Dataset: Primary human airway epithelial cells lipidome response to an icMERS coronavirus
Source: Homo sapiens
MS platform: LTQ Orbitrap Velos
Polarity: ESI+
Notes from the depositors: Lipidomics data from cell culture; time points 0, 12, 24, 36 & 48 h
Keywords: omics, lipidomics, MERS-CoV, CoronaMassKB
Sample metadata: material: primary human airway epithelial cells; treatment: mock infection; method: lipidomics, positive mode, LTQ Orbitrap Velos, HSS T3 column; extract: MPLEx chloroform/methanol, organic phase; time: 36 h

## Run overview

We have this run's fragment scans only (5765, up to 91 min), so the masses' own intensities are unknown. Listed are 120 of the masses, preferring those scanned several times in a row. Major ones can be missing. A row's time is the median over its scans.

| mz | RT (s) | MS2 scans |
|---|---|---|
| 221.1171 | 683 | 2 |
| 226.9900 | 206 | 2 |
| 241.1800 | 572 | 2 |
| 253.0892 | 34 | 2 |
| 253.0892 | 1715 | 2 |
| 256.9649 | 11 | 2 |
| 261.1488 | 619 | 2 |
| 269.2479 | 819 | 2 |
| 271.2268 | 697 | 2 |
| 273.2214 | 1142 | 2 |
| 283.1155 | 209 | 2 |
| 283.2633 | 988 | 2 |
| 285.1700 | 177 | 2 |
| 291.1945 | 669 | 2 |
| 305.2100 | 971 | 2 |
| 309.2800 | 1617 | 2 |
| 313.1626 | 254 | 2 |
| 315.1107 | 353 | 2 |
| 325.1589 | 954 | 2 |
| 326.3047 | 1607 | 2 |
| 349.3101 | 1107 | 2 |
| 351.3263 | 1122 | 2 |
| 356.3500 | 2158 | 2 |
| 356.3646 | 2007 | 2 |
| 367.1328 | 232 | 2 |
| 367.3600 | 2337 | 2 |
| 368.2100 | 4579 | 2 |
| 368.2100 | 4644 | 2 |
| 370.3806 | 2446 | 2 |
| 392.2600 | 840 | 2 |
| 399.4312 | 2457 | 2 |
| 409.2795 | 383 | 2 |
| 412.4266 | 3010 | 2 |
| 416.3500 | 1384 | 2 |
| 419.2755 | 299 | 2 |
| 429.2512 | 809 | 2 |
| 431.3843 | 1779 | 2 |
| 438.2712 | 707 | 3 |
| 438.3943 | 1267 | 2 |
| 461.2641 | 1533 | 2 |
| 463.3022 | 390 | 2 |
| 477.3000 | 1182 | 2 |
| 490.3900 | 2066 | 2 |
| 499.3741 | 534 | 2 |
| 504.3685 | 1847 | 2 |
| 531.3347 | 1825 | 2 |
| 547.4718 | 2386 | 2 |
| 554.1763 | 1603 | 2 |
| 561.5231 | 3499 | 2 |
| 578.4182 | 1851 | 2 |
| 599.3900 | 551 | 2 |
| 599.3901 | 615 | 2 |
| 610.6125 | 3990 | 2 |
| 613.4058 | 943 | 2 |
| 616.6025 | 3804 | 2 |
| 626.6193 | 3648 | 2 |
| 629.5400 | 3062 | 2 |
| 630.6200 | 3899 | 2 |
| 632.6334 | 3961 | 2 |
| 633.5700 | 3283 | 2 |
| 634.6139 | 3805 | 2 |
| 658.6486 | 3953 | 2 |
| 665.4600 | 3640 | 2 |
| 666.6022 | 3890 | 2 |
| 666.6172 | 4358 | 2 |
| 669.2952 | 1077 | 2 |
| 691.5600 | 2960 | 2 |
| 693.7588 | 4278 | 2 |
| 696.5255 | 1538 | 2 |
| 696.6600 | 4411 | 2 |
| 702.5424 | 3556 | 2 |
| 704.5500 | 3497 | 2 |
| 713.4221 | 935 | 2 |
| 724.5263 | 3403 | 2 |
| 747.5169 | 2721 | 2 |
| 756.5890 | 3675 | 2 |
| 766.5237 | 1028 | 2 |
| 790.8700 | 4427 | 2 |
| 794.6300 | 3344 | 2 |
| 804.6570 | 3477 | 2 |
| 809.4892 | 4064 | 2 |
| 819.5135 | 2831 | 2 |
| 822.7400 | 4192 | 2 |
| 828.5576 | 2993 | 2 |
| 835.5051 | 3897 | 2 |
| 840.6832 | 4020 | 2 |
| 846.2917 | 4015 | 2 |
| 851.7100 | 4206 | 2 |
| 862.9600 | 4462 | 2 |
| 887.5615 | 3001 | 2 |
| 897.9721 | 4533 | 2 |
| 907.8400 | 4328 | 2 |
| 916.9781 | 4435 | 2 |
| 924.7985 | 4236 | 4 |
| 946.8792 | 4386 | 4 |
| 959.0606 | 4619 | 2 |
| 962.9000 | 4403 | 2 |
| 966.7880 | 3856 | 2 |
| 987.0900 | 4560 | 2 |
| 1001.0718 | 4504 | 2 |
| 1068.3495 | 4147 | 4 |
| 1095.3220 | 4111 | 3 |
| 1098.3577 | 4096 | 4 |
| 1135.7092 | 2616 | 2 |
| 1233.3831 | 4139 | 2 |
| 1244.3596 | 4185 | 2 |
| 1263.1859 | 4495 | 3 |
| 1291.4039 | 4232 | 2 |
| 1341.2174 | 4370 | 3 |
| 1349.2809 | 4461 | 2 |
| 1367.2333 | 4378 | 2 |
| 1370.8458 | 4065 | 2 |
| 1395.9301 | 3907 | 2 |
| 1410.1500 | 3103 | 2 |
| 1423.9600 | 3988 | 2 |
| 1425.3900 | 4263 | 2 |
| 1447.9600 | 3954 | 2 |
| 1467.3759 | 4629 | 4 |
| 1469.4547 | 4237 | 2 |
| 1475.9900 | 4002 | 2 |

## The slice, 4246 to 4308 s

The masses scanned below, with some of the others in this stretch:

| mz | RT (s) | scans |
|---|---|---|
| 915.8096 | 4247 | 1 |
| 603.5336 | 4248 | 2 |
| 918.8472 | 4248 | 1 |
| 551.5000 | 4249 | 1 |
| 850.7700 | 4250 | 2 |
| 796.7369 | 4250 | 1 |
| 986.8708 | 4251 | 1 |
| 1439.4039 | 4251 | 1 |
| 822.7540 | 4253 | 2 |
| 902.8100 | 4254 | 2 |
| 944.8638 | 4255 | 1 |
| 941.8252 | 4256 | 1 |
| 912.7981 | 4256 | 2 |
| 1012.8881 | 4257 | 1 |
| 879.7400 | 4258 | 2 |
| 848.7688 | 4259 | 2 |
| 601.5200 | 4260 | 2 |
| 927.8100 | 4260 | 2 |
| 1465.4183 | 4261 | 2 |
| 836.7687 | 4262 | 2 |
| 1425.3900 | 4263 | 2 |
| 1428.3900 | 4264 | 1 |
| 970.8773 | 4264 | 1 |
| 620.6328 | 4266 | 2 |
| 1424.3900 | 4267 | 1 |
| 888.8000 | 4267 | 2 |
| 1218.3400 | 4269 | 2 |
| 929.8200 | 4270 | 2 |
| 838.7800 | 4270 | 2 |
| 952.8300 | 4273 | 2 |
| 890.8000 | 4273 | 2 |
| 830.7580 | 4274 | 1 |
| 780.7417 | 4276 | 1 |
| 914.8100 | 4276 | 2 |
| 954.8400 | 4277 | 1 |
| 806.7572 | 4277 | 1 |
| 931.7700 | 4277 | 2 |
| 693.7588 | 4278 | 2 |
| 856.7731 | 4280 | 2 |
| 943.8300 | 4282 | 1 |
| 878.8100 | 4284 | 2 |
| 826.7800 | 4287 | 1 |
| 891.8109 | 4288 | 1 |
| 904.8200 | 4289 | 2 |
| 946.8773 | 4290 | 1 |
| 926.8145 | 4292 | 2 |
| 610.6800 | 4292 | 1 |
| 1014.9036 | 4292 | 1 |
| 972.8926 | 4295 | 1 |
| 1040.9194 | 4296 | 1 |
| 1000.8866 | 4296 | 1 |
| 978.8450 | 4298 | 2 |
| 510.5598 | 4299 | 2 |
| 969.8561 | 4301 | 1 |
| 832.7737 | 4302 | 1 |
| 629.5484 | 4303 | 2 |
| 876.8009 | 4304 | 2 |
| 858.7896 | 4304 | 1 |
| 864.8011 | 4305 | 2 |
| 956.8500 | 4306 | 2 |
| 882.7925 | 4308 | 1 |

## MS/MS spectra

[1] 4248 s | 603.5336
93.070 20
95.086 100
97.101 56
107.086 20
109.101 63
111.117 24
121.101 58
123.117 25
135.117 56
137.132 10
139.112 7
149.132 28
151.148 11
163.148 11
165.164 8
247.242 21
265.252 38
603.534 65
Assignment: Ion formula C39H71O4+; adduct and structure open.
Fragment ions:
- 603.534 precursor
- 265.252 C18H33O+
- 247.242 C18H31+
- 165.164 C12H21+
- 163.148 C12H19+
- 151.148 C11H19+
- 149.132 C11H17+
- 139.112 C9H15O+
- 137.132 C10H17+
- 135.117 C10H15+
- 123.117 C9H15+
- 121.101 C9H13+
- 111.117 C8H15+
- 109.101 C8H13+
- 107.086 C8H11+
- 97.101 C7H13+
- 95.086 C7H11+
- 93.070 C7H9+

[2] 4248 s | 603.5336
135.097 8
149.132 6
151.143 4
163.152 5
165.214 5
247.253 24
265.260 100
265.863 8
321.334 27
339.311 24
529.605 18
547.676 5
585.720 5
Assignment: Best ion formula, uncertain: C39H71O4+.

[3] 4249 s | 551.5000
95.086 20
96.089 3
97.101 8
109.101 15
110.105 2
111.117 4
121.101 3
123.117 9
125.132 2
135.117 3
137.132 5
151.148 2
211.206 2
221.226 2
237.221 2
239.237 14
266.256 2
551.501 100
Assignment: Candidate ion formulas, none certain: C35H67O4+, score 0.28. By mass alone: 151.148 C11H19+, 137.132 C10H17+, 135.117 C10H15+, 125.132 C9H17+, 123.117 C9H15+, 121.101 C9H13+, 111.117 C8H15+, 109.101 C8H13+, 97.101 C7H13+, 95.086 C7H11+.

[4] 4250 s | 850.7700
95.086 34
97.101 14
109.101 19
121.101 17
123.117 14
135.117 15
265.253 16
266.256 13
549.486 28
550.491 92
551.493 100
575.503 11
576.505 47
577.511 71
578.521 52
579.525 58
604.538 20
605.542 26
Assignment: By mass alone: 135.117 C10H15+, 123.117 C9H15+, 121.101 C9H13+, 109.101 C8H13+, 97.101 C7H13+, 95.086 C7H11+.

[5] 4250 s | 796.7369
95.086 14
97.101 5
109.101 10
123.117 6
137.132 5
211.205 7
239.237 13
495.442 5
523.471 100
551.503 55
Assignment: [M+NH4]+ of TG 46:0, C49H94O6 (rule-based lipid annotation).
Fragment ions:
- 551.503 C35H67O4+
- 523.471 C33H63O4+
- 495.442 C31H59O4+
- 239.237 C16H31O+
- 211.205 C14H27O+
- 137.132 C10H17+
- 123.117 C9H15+
- 109.101 C8H13+
- 97.101 C7H13+
- 95.086 C7H11+

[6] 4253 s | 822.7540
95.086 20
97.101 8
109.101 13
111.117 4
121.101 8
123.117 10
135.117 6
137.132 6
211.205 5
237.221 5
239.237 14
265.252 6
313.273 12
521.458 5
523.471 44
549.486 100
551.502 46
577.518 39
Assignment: [M+NH4]+ of TG 48:1, C51H96O6 (rule-based lipid annotation).
Fragment ions:
- 577.518 C37H69O4+
- 551.502 C35H67O4+
- 549.486 C35H65O4+
- 523.471 C33H63O4+
- 521.458 C33H61O4+
- 313.273 C19H37O3+
- 265.252 C18H33O+
- 239.237 C16H31O+
- 237.221 C16H29O+
- 211.205 C14H27O+
- 137.132 C10H17+
- 135.117 C10H15+
- 123.117 C9H15+
- 121.101 C9H13+
- 111.117 C8H15+
- 109.101 C8H13+
- 97.101 C7H13+
- 95.086 C7H11+

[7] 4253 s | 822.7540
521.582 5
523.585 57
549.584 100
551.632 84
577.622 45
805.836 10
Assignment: Best ion formula, uncertain: C51H100NO6+.
Fragment ions:
- 523.585 C36H75O+

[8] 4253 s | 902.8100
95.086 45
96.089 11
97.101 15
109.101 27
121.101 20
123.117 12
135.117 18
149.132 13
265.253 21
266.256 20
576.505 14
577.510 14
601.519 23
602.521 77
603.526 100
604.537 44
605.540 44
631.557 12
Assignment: The ion is best explained as C57H108NO6+.
Fragment ions:
- 631.557 C40H73NO4+•
- 605.540 C38H71NO4+•
- 603.526 C38H69NO4+•
- 601.519 C39H69O4+
- 577.510 C36H67NO4+•
- 265.253 C18H33O+
- 149.132 C11H17+
- 135.117 C10H15+
- 123.117 C9H15+
- 121.101 C9H13+
- 109.101 C8H13+
- 97.101 C7H13+
- 95.086 C7H11+

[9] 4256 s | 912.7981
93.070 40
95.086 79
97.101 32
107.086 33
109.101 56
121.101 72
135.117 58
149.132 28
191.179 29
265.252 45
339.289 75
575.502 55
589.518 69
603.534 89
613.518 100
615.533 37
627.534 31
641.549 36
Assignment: [M+NH4]+ of TG 55:5, C58H102O6 (rule-based lipid annotation).
Fragment ions:
- 641.549 C42H73O4+
- 627.534 C41H71O4+
- 615.533 C40H71O4+
- 613.518 C40H69O4+
- 603.534 C39H71O4+
- 589.518 C38H69O4+
- 575.502 C37H67O4+
- 339.289 C21H39O3+
- 265.252 C18H33O+
- 191.179 C14H23+
- 149.132 C11H17+
- 135.117 C10H15+
- 121.101 C9H13+
- 109.101 C8H13+
- 107.086 C8H11+
- 97.101 C7H13+
- 95.086 C7H11+
- 93.070 C7H9+

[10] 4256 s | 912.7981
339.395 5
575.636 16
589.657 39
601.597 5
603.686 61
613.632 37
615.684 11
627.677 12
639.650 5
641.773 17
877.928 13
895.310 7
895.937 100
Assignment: Ion formula C58H106NO6+; adduct and structure open. A better scan would help confirm this.

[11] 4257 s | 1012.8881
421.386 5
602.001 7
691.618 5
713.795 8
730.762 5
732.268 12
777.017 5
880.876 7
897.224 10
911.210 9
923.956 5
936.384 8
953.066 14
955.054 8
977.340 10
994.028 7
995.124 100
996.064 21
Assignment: Best ion formula, uncertain: C64H118NO7+.

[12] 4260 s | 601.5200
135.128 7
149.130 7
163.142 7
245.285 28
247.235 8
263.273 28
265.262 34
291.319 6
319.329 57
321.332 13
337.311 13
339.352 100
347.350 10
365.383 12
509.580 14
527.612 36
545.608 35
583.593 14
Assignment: Best ion formula, uncertain: C39H69O4+. A better scan would help confirm this. Much of the strong signal is not assigned to this ion.

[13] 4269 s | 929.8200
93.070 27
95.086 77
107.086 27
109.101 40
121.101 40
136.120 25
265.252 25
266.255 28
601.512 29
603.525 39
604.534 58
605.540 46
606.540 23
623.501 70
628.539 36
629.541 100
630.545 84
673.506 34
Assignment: Best ion formula, uncertain: C58H109N2O6+. This ion alone may not settle the call.
Fragment ions:
- 630.545 C40H72NO4+
- 629.541 C40H71NO4+•
- 623.501 C36H67N2O6+
- 605.540 C38H71NO4+•
- 604.534 C38H70NO4+
- 603.525 C38H69NO4+•
- 601.512 C34H69N2O6+
- 265.252 C18H33O+
- 121.101 C9H13+
- 109.101 C8H13+
- 107.086 C8H11+
- 95.086 C7H11+
- 93.070 C7H9+

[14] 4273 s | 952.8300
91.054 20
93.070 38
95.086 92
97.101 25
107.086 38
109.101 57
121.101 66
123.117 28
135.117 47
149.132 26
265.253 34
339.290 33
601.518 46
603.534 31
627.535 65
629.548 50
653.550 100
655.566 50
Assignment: triacylglycerol; TG 58:6; C61H106O6; [M+NH4]+. Sum composition; the individual chains are not resolved.
Fragment ions:
- 655.566 C43H75O4+
- 653.550 C43H73O4+
- 629.548 C41H73O4+
- 627.535 C41H71O4+
- 603.534 C39H71O4+
- 601.518 C39H69O4+
- 339.290 C21H39O3+
- 265.253 C18H33O+
- 149.132 C11H17+
- 135.117 C10H15+
- 123.117 C9H15+
- 121.101 C9H13+
- 109.101 C8H13+
- 107.086 C8H11+
- 97.101 C7H13+
- 95.086 C7H11+
- 93.070 C7H9+
- 91.054 C7H7+

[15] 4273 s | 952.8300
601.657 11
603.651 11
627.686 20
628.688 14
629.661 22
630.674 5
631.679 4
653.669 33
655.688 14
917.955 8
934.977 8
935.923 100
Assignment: Best ion formula, uncertain: C61H110NO6+.

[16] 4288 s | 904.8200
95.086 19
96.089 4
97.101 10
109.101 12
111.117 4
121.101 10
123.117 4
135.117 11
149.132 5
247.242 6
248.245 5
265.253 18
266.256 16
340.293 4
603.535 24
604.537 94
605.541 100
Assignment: By mass alone: 135.117 C10H15+, 121.101 C9H13+, 109.101 C8H13+, 97.101 C7H13+, 95.086 C7H11+.

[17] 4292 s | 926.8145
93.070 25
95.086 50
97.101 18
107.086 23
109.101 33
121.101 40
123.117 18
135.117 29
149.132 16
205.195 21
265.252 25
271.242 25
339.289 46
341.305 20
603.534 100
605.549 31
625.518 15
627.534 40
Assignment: Lipid: TG 56:5 (C59H104O6, [M+NH4]+).
Fragment ions:
- 627.534 C41H71O4+
- 625.518 C41H69O4+
- 605.549 C39H73O4+
- 603.534 C39H71O4+
- 341.305 C21H41O3+
- 339.289 C21H39O3+
- 271.242 C20H31+
- 265.252 C18H33O+
- 205.195 C15H25+
- 149.132 C11H17+
- 135.117 C10H15+
- 123.117 C9H15+
- 121.101 C9H13+
- 109.101 C8H13+
- 107.086 C8H11+
- 97.101 C7H13+
- 95.086 C7H11+
- 93.070 C7H9+

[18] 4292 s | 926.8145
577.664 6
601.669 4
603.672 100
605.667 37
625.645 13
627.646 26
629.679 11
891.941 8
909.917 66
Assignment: Ion formula C59H108NO6+; adduct and structure open. Likely class: Glycerolipids. A better scan would help confirm this.
Fragment ions:
- 627.646 C44H83O+
- 625.645 C41H85O3+
- 601.669 C43H85+
- 577.664 C41H85+

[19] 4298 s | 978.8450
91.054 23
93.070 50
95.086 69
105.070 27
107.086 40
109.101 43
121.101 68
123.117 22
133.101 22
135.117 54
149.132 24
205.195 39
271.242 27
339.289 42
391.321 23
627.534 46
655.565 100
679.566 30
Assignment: Level 3: TG 60:7 | C63H108O6 | [M+NH4]+.
Fragment ions:
- 679.566 C45H75O4+
- 655.565 C43H75O4+
- 627.534 C41H71O4+
- 391.321 C25H43O3+
- 339.289 C21H39O3+
- 271.242 C20H31+
- 205.195 C15H25+
- 149.132 C11H17+
- 135.117 C10H15+
- 133.101 C10H13+
- 123.117 C9H15+
- 121.101 C9H13+
- 109.101 C8H13+
- 107.086 C8H11+
- 105.070 C8H9+
- 95.086 C7H11+
- 93.070 C7H9+
- 91.054 C7H7+

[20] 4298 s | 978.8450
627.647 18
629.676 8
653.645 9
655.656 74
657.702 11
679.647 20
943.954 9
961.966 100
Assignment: Best ion formula, uncertain: C63H112NO6+.
Fragment ions:
- 655.656 C42H87O4+
- 653.645 C42H85O4+
- 627.647 C44H83O+

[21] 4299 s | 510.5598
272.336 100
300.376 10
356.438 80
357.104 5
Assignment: Ion formula C34H72NO+; adduct and structure open. A better scan would help confirm this. Much of the strong signal is not assigned to this ion.

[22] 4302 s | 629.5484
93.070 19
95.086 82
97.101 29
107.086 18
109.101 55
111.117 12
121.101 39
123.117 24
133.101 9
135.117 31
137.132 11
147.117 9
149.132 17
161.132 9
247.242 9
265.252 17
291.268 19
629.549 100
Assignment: Best ion formula, uncertain: C41H73O4+.
Fragment ions:
- 629.549 precursor
- 291.268 C20H35O+
- 265.252 C18H33O+
- 247.242 C18H31+
- 161.132 C12H17+
- 149.132 C11H17+
- 147.117 C11H15+
- 137.132 C10H17+
- 135.117 C10H15+
- 133.101 C10H13+
- 123.117 C9H15+
- 121.101 C9H13+
- 111.117 C8H15+
- 109.101 C8H13+
- 107.086 C8H11+
- 97.101 C7H13+
- 95.086 C7H11+
- 93.070 C7H9+

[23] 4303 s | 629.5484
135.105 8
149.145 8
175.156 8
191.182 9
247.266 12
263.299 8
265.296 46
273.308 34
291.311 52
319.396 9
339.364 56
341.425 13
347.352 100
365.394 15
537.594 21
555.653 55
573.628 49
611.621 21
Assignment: Ion formula C41H73O4+; adduct and structure open. A better scan would help confirm this.

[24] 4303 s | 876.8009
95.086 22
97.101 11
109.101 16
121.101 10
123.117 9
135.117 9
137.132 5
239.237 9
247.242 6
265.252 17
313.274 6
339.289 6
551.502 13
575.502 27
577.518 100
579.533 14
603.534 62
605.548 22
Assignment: Level 3: TG 52:2 | C55H102O6 | [M+NH4]+.
Fragment ions:
- 605.548 C39H73O4+
- 603.534 C39H71O4+
- 579.533 C37H71O4+
- 577.518 C37H69O4+
- 575.502 C37H67O4+
- 551.502 C35H67O4+
- 339.289 C21H39O3+
- 313.274 C19H37O3+
- 265.252 C18H33O+
- 247.242 C18H31+
- 239.237 C16H31O+
- 137.132 C10H17+
- 135.117 C10H15+
- 123.117 C9H15+
- 121.101 C9H13+
- 109.101 C8H13+
- 97.101 C7H13+
- 95.086 C7H11+

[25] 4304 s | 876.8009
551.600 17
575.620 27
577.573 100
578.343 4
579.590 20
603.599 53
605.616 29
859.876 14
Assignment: Ion formula C55H106NO6+; adduct and structure open. A better scan would help confirm this.

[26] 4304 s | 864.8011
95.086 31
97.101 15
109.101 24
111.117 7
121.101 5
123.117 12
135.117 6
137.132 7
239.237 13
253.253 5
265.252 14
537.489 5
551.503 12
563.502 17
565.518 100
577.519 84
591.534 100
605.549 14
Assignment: triacylglycerol; TG 51:1; C54H102O6; [M+NH4]+.
Fragment ions:
- 605.549 C39H73O4+
- 591.534 C38H71O4+
- 577.519 C37H69O4+
- 565.518 C36H69O4+
- 563.502 C36H67O4+
- 551.503 C35H67O4+
- 537.489 C34H65O4+
- 265.252 C18H33O+
- 253.253 C17H33O+
- 239.237 C16H31O+
- 137.132 C10H17+
- 135.117 C10H15+
- 123.117 C9H15+
- 121.101 C9H13+
- 111.117 C8H15+
- 109.101 C8H13+
- 97.101 C7H13+
- 95.086 C7H11+

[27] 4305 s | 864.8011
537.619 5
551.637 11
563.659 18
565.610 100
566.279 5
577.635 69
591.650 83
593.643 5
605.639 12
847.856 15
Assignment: Ion formula C54H106NO6+; adduct and structure open. A better scan would help confirm this.

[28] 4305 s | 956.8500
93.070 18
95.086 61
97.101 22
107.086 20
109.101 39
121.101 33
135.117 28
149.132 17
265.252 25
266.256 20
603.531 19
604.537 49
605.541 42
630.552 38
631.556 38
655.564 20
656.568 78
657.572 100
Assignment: Best ion formula, uncertain: C61H112NO6+. What was isolated is the M+2 isotope of that ion.

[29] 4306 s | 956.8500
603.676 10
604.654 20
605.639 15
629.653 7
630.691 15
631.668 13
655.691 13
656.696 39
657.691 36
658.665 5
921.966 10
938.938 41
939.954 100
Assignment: Best ion formula, uncertain: C61H112NO6+. What was isolated is the M+2 isotope of that ion.

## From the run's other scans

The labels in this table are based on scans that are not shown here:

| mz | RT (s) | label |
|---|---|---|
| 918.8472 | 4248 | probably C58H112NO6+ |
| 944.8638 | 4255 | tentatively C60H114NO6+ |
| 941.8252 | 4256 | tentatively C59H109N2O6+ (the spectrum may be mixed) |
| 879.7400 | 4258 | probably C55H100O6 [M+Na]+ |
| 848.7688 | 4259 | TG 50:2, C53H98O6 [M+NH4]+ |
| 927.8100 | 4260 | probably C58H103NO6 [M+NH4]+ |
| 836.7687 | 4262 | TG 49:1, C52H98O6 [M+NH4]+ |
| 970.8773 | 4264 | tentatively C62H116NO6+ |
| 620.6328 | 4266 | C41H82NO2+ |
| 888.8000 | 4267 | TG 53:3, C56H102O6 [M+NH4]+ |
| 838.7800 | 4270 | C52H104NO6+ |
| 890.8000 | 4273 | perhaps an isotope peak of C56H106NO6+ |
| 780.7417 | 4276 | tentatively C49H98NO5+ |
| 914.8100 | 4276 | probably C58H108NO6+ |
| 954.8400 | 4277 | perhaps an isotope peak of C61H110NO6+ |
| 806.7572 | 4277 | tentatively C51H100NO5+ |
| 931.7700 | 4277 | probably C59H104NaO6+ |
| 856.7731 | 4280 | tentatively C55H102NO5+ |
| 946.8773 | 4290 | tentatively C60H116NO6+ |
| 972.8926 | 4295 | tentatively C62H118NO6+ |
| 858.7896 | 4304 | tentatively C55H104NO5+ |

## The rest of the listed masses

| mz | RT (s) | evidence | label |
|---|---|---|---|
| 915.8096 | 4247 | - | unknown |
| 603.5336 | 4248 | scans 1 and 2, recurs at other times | C39H71O4+ (perhaps background, or a peak's tail) |
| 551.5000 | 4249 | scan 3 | unknown |
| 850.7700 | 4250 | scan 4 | unknown |
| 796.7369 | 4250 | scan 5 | TG 46:0, C49H94O6 [M+NH4]+ |
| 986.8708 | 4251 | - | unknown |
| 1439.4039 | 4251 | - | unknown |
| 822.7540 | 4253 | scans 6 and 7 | TG 48:1, C51H96O6 [M+NH4]+ |
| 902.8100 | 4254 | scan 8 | C57H108NO6+ |
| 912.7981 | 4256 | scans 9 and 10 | TG 55:5, C58H102O6 [M+NH4]+ |
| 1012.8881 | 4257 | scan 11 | tentatively C64H118NO7+ |
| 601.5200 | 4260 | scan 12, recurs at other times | tentatively C39H69O4+ (the spectrum may be mixed) (perhaps background, or a peak's tail) |
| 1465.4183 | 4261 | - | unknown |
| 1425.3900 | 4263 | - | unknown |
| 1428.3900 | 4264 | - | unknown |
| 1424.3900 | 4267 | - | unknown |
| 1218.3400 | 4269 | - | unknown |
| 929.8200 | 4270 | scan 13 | tentatively C58H109N2O6+ |
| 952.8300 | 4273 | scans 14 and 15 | TG 58:6, C61H106O6 [M+NH4]+ |
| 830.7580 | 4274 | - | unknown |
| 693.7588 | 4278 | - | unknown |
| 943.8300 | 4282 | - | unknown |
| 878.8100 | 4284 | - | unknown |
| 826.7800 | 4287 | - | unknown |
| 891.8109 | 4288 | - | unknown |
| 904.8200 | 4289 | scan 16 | unknown |
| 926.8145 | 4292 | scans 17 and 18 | TG 56:5, C59H104O6 [M+NH4]+ |
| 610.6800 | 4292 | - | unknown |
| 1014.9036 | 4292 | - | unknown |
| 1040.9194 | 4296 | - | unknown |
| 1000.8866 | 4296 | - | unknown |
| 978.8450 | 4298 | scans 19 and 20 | TG 60:7, C63H108O6 [M+NH4]+ |
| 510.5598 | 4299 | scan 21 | probably C34H72NO+ (the spectrum may be mixed) |
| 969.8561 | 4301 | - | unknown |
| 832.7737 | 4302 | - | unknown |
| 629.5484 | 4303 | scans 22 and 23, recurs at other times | tentatively C41H73O4+ (perhaps background, or a peak's tail) |
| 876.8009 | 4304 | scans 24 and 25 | TG 52:2, C55H102O6 [M+NH4]+ |
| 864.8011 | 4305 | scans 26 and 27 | TG 51:1, C54H102O6 [M+NH4]+ |
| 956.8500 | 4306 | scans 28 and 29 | perhaps an isotope peak of C61H112NO6+ |
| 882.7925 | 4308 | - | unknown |